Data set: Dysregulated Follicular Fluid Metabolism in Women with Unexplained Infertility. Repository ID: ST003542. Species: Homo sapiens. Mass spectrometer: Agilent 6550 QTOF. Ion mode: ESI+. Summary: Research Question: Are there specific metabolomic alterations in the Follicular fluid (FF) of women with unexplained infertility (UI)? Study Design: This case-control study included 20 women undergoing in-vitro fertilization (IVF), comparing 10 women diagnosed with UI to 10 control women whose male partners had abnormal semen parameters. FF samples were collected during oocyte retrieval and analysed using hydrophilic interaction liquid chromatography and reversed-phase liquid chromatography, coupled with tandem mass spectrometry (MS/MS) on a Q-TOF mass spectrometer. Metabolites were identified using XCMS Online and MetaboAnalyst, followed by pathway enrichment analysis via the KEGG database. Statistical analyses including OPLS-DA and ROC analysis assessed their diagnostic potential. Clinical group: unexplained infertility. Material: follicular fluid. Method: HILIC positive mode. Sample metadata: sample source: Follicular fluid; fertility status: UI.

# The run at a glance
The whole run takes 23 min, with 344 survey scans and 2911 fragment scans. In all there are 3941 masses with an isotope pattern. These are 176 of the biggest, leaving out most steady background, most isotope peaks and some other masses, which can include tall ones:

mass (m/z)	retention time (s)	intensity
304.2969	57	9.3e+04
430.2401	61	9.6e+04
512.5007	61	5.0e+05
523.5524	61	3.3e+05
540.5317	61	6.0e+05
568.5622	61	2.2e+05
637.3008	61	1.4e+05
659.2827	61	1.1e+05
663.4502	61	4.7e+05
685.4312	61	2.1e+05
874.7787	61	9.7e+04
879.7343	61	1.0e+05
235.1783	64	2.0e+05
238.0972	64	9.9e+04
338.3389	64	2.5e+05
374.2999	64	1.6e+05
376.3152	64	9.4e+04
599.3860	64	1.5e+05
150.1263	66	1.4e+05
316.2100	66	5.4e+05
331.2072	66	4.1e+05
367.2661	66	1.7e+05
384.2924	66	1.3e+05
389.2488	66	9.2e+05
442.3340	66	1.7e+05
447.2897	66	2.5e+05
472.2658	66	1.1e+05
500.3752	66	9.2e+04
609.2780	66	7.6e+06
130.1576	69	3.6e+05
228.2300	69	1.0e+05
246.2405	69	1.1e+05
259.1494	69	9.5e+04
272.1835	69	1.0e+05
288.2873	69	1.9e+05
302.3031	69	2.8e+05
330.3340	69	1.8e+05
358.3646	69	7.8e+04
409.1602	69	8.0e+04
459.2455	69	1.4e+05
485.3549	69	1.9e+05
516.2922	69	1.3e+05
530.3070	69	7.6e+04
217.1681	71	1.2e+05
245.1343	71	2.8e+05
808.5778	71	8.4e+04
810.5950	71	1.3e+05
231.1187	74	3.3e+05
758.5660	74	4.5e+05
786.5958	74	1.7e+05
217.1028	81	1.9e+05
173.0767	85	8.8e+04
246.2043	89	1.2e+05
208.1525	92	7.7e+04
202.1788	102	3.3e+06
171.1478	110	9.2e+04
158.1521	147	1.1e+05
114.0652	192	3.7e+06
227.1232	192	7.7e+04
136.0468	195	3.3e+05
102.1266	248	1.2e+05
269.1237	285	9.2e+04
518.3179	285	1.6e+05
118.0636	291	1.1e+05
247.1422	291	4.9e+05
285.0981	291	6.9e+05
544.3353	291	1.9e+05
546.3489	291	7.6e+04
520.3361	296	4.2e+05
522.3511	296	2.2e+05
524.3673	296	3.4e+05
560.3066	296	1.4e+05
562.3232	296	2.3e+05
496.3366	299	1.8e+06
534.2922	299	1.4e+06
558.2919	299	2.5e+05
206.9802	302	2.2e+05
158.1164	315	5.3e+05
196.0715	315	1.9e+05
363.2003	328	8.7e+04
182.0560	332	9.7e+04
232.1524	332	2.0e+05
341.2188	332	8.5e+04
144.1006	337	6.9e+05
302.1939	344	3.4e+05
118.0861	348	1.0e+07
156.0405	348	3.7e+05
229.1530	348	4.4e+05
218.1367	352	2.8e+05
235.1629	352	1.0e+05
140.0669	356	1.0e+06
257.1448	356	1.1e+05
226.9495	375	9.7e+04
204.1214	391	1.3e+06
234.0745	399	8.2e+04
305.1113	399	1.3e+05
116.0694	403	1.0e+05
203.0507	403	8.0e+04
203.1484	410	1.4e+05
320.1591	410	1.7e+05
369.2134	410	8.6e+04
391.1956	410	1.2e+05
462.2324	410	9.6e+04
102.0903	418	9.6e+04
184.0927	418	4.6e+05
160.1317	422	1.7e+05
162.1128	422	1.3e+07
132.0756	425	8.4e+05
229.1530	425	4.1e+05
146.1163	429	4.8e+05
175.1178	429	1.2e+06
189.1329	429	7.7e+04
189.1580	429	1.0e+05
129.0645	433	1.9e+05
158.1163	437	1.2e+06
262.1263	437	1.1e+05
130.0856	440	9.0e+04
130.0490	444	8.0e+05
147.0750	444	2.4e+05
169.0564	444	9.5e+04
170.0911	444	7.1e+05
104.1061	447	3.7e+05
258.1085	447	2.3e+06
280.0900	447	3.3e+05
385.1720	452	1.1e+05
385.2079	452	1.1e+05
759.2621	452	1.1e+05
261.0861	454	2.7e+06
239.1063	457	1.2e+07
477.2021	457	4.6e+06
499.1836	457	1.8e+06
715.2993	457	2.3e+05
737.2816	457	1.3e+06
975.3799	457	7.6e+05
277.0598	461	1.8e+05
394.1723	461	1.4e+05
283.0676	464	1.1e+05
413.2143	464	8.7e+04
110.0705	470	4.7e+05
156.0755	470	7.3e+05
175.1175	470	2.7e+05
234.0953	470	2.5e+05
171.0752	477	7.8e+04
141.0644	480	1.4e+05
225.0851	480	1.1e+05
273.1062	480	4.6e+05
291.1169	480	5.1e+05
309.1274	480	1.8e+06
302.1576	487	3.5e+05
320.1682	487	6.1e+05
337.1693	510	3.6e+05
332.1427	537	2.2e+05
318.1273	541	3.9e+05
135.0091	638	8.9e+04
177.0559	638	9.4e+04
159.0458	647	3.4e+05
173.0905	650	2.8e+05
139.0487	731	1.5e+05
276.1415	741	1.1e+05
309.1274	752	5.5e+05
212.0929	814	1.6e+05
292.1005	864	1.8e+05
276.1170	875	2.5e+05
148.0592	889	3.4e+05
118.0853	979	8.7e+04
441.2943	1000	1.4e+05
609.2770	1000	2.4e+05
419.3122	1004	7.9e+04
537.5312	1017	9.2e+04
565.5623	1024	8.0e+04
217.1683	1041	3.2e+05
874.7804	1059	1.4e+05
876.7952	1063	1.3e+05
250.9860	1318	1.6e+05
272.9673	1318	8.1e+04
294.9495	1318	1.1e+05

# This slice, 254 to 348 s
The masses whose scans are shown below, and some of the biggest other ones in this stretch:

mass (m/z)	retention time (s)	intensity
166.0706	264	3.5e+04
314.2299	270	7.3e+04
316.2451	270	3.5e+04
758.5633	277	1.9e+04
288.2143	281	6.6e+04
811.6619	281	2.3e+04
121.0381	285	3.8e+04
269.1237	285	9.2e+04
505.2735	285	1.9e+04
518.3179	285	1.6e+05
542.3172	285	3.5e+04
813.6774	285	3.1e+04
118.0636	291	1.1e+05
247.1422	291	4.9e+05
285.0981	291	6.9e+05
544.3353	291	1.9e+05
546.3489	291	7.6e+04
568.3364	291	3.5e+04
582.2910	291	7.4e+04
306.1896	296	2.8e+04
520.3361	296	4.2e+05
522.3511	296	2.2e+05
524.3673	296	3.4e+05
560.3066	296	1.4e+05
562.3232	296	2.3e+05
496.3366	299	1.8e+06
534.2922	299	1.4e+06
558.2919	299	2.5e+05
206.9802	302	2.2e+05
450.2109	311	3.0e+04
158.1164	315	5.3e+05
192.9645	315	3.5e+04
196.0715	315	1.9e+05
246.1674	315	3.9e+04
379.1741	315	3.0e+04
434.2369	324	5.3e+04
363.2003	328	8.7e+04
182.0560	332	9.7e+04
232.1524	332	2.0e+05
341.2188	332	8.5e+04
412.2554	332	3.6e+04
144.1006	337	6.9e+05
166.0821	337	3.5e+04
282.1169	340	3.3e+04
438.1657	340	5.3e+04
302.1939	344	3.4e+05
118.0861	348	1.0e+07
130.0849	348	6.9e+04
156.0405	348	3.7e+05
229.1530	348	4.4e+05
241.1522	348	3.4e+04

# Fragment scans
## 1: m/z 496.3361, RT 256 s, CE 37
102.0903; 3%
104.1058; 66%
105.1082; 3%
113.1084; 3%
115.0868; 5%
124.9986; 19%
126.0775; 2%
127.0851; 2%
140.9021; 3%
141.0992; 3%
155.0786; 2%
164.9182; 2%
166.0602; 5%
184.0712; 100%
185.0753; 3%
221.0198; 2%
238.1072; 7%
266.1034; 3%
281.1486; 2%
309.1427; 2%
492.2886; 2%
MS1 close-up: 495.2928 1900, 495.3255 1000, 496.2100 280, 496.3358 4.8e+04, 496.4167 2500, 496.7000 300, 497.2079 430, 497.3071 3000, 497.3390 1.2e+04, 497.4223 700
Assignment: LPC 16:0, C24H50NO7P, [M+H]+; lysophosphatidylcholine by its class-specific fragments. The spectrum gives chain length, not branching or attachment site.

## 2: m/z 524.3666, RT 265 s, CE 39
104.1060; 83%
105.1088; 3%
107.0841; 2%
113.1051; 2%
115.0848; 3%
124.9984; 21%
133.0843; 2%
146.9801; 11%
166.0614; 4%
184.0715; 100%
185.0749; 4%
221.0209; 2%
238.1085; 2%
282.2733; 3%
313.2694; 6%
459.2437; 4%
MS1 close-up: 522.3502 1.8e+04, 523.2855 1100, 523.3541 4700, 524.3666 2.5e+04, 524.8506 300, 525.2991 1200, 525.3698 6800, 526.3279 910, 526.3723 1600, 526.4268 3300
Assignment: Ion formula C26H55NO7P+; adduct and structure open.

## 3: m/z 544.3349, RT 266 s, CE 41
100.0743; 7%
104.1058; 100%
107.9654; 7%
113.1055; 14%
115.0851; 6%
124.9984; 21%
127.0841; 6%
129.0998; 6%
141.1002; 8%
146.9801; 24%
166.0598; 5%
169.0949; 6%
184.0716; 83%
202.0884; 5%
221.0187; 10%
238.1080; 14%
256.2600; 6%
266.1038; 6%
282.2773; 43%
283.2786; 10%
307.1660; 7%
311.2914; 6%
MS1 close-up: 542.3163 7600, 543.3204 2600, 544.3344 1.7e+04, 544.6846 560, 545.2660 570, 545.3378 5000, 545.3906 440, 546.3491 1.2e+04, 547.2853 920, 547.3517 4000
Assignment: Lipid LPC 18:1 (C26H52NO7P, [M+Na]+); chains and positions are not fixed. Another ion of the same compound would help confirm this.

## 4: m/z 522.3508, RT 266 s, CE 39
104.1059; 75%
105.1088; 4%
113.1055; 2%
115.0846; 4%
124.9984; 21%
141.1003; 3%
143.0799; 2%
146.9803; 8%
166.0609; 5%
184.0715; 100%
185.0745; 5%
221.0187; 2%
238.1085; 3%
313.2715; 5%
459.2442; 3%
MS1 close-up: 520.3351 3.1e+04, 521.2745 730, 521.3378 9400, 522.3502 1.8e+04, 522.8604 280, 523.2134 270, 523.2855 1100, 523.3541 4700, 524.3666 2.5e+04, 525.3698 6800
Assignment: Appears at about the same time as scan 3, and the two masses fit one molecule, C26H52NO7P, as [M+Na]+ there and [M+H]+ here. So this ion is probably C26H53NO7P+.

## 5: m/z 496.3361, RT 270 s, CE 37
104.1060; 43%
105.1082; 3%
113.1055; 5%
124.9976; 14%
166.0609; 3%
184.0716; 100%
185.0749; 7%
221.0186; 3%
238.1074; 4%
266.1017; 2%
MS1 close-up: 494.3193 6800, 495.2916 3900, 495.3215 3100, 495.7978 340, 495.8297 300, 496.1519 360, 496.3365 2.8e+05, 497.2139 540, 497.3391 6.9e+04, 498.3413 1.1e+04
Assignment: Lipid: LPC 16:0 (C24H50NO7P, [M+H]+).

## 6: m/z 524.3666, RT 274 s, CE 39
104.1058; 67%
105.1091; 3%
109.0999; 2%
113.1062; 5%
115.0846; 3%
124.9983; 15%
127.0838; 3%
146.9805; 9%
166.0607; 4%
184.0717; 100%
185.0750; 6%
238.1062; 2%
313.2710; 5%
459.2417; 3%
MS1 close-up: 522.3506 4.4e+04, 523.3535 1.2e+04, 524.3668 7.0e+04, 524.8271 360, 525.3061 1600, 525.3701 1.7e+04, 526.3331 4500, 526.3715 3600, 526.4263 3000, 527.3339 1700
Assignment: Ion formula C26H55NO7P+; adduct and structure open.

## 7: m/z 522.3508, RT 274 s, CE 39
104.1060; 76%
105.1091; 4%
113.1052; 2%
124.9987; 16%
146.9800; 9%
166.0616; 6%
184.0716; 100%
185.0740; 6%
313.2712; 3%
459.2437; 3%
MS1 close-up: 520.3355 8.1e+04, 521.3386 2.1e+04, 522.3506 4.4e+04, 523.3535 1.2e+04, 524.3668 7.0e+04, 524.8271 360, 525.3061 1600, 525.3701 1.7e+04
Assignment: Appears at about the same time as scan 3, and together they fit one molecule, C26H52NO7P, as [M+Na]+ there and [M+H]+ here. The ion is then C26H53NO7P+.

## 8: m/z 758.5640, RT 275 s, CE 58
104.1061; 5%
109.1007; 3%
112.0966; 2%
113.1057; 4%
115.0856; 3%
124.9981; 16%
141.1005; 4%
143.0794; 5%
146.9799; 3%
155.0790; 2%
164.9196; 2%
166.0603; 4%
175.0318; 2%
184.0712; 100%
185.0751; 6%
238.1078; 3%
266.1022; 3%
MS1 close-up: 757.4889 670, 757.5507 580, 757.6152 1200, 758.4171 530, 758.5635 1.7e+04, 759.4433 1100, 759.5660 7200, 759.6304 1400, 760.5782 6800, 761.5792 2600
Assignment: C42H81NO8P+; most likely C42H80NO8P as [M+H]+. No structure assigned.

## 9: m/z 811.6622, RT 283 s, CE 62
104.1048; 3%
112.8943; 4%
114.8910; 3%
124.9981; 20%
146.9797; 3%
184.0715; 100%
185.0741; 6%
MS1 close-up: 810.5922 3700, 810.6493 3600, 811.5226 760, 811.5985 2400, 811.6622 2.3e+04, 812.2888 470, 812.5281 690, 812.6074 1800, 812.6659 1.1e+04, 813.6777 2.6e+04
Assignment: A weak lead: SM 42:3;O2, C47H91N2O6P, [M+H]+.

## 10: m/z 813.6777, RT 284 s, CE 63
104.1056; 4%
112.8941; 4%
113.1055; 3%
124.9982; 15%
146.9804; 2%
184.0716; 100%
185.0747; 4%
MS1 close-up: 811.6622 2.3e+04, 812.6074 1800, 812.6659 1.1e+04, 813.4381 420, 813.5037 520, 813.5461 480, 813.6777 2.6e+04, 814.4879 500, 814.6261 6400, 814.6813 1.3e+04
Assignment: Lipid SM 42:2;O2 (C47H93N2O6P, [M+H]+); chains and positions are not fixed.

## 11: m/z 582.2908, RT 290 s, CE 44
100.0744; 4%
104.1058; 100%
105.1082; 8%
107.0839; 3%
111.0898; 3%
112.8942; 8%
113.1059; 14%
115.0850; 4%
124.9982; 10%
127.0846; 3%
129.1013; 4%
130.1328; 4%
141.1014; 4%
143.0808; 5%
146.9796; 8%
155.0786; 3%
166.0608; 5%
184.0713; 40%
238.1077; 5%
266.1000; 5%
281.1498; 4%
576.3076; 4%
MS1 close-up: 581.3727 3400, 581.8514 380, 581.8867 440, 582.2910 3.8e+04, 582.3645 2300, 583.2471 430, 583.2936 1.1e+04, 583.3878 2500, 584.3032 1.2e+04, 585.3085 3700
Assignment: Ion formula C28H50KNO7P+; adduct and structure open. Another ion of the same compound would help confirm this.

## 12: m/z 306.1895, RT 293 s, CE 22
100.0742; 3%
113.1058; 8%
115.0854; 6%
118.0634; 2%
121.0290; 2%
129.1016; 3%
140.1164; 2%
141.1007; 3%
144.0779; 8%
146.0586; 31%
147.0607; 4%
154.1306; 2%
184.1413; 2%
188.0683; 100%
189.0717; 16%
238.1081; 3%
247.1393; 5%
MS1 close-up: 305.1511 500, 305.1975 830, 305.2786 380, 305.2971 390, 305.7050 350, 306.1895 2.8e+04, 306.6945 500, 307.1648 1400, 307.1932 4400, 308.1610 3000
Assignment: Small ions: 115.0854 C5H11N2O+, 113.1058 C6H13N2+. No formula scored well. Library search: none.

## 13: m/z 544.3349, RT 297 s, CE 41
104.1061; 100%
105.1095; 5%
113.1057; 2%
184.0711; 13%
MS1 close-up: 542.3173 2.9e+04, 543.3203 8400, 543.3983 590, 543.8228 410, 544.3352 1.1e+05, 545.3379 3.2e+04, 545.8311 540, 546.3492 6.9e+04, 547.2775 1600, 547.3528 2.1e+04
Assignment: Lipid LPC 18:1 (C26H52NO7P, [M+Na]+); chains and positions are not fixed. Another ion of the same compound would help confirm this.

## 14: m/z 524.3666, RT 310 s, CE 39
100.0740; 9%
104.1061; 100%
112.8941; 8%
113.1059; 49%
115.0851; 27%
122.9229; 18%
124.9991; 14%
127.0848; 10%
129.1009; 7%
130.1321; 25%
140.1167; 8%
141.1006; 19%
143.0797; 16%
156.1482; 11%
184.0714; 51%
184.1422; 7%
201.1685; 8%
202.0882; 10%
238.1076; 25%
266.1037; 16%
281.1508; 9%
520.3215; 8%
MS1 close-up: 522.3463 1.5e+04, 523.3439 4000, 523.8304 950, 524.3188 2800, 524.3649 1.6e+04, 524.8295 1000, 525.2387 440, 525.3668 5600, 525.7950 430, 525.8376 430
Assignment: Tentative composition C26H55NO7P+.

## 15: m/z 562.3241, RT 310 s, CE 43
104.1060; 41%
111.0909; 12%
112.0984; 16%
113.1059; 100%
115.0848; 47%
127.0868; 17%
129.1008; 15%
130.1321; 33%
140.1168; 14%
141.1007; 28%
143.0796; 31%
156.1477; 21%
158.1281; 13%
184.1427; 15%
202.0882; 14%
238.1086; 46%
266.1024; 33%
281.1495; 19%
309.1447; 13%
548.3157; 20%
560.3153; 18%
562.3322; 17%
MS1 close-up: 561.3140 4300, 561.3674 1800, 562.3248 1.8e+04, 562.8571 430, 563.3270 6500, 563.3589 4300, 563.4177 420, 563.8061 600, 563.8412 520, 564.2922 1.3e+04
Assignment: This mass peaks at the same time as that of scan 2, and together they fit one molecule, C26H54NO7P, as [M+H]+ there and [M+K]+ here. So this ion is probably C26H54KNO7P+.

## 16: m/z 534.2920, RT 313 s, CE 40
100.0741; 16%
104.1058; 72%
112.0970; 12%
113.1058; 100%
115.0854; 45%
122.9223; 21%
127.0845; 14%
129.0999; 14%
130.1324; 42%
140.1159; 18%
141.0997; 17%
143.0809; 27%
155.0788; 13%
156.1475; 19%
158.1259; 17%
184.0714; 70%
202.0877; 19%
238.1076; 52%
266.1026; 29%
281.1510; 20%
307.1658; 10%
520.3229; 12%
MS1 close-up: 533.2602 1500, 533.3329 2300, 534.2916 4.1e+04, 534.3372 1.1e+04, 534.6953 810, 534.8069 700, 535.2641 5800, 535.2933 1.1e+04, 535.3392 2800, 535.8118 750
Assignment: This mass peaks at the same time as that of scan 1, and the two masses fit one molecule, C24H50NO7P, as [M+H]+ there and [M+K]+ here. The ion is then C24H50KNO7P+.

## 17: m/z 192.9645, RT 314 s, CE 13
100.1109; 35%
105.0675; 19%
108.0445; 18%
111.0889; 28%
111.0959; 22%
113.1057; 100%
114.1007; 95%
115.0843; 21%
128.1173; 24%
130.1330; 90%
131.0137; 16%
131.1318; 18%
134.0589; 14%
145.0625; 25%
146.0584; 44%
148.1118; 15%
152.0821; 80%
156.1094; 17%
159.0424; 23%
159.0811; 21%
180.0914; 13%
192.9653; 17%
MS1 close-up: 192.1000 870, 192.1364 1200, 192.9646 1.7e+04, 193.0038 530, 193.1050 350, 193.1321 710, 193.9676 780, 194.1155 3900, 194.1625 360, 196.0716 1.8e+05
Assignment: No formula scored well. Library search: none.

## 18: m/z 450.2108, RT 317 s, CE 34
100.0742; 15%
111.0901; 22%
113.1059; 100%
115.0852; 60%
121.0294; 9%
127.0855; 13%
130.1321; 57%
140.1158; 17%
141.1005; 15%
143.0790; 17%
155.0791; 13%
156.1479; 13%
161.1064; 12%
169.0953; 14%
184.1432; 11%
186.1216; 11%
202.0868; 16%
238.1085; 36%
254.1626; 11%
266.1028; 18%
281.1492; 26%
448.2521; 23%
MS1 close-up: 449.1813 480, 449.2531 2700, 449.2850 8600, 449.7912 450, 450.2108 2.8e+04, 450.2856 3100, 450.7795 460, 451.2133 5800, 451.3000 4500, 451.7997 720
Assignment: Small ions: 156.1479 C8H18N3+, 130.1321 C6H16N3+, 115.0852 C5H11N2O+, 113.1059 C6H13N2+, 111.0901 C6H11N2+. Ranked ion formulas (unconfirmed): C24H28N5O4+, score 0.20. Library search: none.

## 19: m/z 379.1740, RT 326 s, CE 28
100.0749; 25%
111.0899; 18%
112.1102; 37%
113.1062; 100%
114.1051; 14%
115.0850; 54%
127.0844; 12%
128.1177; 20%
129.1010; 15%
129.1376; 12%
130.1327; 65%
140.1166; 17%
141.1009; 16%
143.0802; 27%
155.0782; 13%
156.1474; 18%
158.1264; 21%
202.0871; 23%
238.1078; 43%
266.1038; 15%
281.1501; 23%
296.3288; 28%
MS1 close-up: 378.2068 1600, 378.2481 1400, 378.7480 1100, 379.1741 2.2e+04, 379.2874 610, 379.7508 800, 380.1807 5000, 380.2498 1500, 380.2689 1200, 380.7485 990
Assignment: Small ions: 156.1474 C8H18N3+, 143.0802 C6H11N2O2+, 130.1327 C6H16N3+, 115.0850 C5H11N2O+, 113.1062 C6H13N2+. Ranked ion formulas (unconfirmed): C21H23N4O3+, score 0.27. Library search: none.

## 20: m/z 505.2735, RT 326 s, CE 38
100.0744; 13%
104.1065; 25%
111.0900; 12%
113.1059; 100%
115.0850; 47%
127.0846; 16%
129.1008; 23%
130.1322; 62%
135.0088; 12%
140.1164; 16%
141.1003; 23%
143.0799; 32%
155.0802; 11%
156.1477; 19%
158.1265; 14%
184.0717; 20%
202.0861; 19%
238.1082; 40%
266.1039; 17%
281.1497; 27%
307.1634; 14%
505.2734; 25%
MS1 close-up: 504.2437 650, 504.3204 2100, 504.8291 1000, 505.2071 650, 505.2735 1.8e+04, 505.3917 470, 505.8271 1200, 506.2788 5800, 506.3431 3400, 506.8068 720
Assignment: Small ions: 143.0799 C6H11N2O2+, 130.1322 C6H16N3+, 115.0850 C5H11N2O+, 113.1059 C6H13N2+, 104.1065 C5H14NO+. Commonly read as 104.1065 (choline), though other structures fit. No formula scored well. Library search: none.

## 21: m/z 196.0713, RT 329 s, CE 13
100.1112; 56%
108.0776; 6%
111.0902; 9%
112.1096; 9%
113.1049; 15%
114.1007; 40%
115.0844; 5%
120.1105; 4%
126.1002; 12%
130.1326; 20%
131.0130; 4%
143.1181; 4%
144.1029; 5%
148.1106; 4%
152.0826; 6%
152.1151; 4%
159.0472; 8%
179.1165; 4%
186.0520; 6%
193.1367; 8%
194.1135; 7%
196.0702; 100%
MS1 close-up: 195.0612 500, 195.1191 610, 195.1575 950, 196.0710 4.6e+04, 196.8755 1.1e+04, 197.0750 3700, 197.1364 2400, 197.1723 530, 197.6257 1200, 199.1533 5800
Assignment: Losses from the precursor: CO2 to 152.0826. Small ions: 114.1007 C5H12N3+, 100.1112 C6H14N+. No formula scored well. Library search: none.

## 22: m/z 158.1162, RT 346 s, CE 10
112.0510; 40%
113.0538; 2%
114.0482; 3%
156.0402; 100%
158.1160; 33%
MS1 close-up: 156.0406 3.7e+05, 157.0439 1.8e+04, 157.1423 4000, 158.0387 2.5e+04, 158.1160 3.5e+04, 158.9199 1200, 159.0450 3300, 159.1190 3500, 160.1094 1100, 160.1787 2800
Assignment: Tentative composition C8H16NO2+. A better scan would help confirm this. Some main peaks are unassigned, so the spectrum may be mixed.

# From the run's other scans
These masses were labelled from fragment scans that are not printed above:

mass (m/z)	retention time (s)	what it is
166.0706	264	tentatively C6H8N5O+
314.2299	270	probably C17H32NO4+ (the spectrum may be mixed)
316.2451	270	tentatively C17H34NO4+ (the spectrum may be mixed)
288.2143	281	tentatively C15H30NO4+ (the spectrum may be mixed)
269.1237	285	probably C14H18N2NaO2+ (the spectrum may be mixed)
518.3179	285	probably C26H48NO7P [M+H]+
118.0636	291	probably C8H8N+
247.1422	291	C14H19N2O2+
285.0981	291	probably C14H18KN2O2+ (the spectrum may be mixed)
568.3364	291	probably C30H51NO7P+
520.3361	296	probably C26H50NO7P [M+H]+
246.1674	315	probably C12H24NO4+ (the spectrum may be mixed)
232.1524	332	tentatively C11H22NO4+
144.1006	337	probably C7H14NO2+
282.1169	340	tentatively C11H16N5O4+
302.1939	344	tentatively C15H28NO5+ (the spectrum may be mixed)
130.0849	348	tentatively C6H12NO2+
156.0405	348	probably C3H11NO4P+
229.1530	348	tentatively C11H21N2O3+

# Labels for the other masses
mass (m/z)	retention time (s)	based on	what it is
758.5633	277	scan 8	probably C42H80NO8P [M+H]+
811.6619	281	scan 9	tentatively SM 42:3;O2, C47H91N2O6P [M+H]+
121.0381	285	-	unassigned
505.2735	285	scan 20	unassigned
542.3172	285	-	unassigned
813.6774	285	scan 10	SM 42:2;O2, C47H93N2O6P [M+H]+
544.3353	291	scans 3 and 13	likely LPC 18:1, C26H52NO7P [M+Na]+
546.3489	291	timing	probably [M+Na]+ of the molecule that gives 524.3673 (C26H54NO7P)
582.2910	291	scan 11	probably C28H50KNO7P+
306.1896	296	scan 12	unassigned
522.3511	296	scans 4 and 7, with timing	probably [M+H]+ of the molecule that gives 544.3353 (likely LPC 18:1)
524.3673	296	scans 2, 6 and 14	C26H55NO7P+, which with 546.3489 and 562.3232 fits [M+H]+ of C26H54NO7P
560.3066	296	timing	probably [M+K]+ of the molecule that gives 544.3353 (likely LPC 18:1)
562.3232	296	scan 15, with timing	probably [M+K]+ of the molecule that gives 524.3673 (C26H54NO7P)
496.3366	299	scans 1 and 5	LPC 16:0, C24H50NO7P [M+H]+
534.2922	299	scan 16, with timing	probably [M+K]+ of the molecule that gives 496.3366 (LPC 16:0)
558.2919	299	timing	probably [M+K]+ of the molecule that gives 520.3361 (C26H50NO7P)
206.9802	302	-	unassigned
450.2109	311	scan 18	unassigned
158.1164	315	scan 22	tentatively C8H16NO2+ (the spectrum may be mixed)
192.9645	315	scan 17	unassigned
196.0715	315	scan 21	unassigned
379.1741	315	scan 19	unassigned
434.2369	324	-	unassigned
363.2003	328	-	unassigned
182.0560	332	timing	probably [M+K]+ of the molecule that gives 144.1006 (C7H13NO2)
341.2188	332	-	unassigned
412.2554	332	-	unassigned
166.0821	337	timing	probably [M+Na]+ of the molecule that gives 144.1006 (C7H13NO2)
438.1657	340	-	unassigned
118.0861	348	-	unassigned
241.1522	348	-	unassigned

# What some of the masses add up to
- At 291 s, 3 masses probably come from one molecule, likely LPC 18:1 (C26H52NO7P): 544.3353 [M+Na]+, 522.3511 [M+H]+ and 560.3066 [M+K]+.
- At 296 s, 2 masses probably come from one molecule, C26H50NO7P: 520.3361 [M+H]+ and 558.2919 [M+K]+.
- At 296 s, 3 masses probably come from one molecule, C26H54NO7P: 524.3673 [M+H]+, 546.3489 [M+Na]+ and 562.3232 [M+K]+.
- At 299 s, 2 masses probably come from one molecule, LPC 16:0 (C24H50NO7P): 496.3366 [M+H]+ and 534.2922 [M+K]+.
- At 337 s, 3 masses probably come from one molecule, C7H13NO2: 144.1006 [M+H]+, 166.0821 [M+Na]+ and 182.0560 [M+K]+.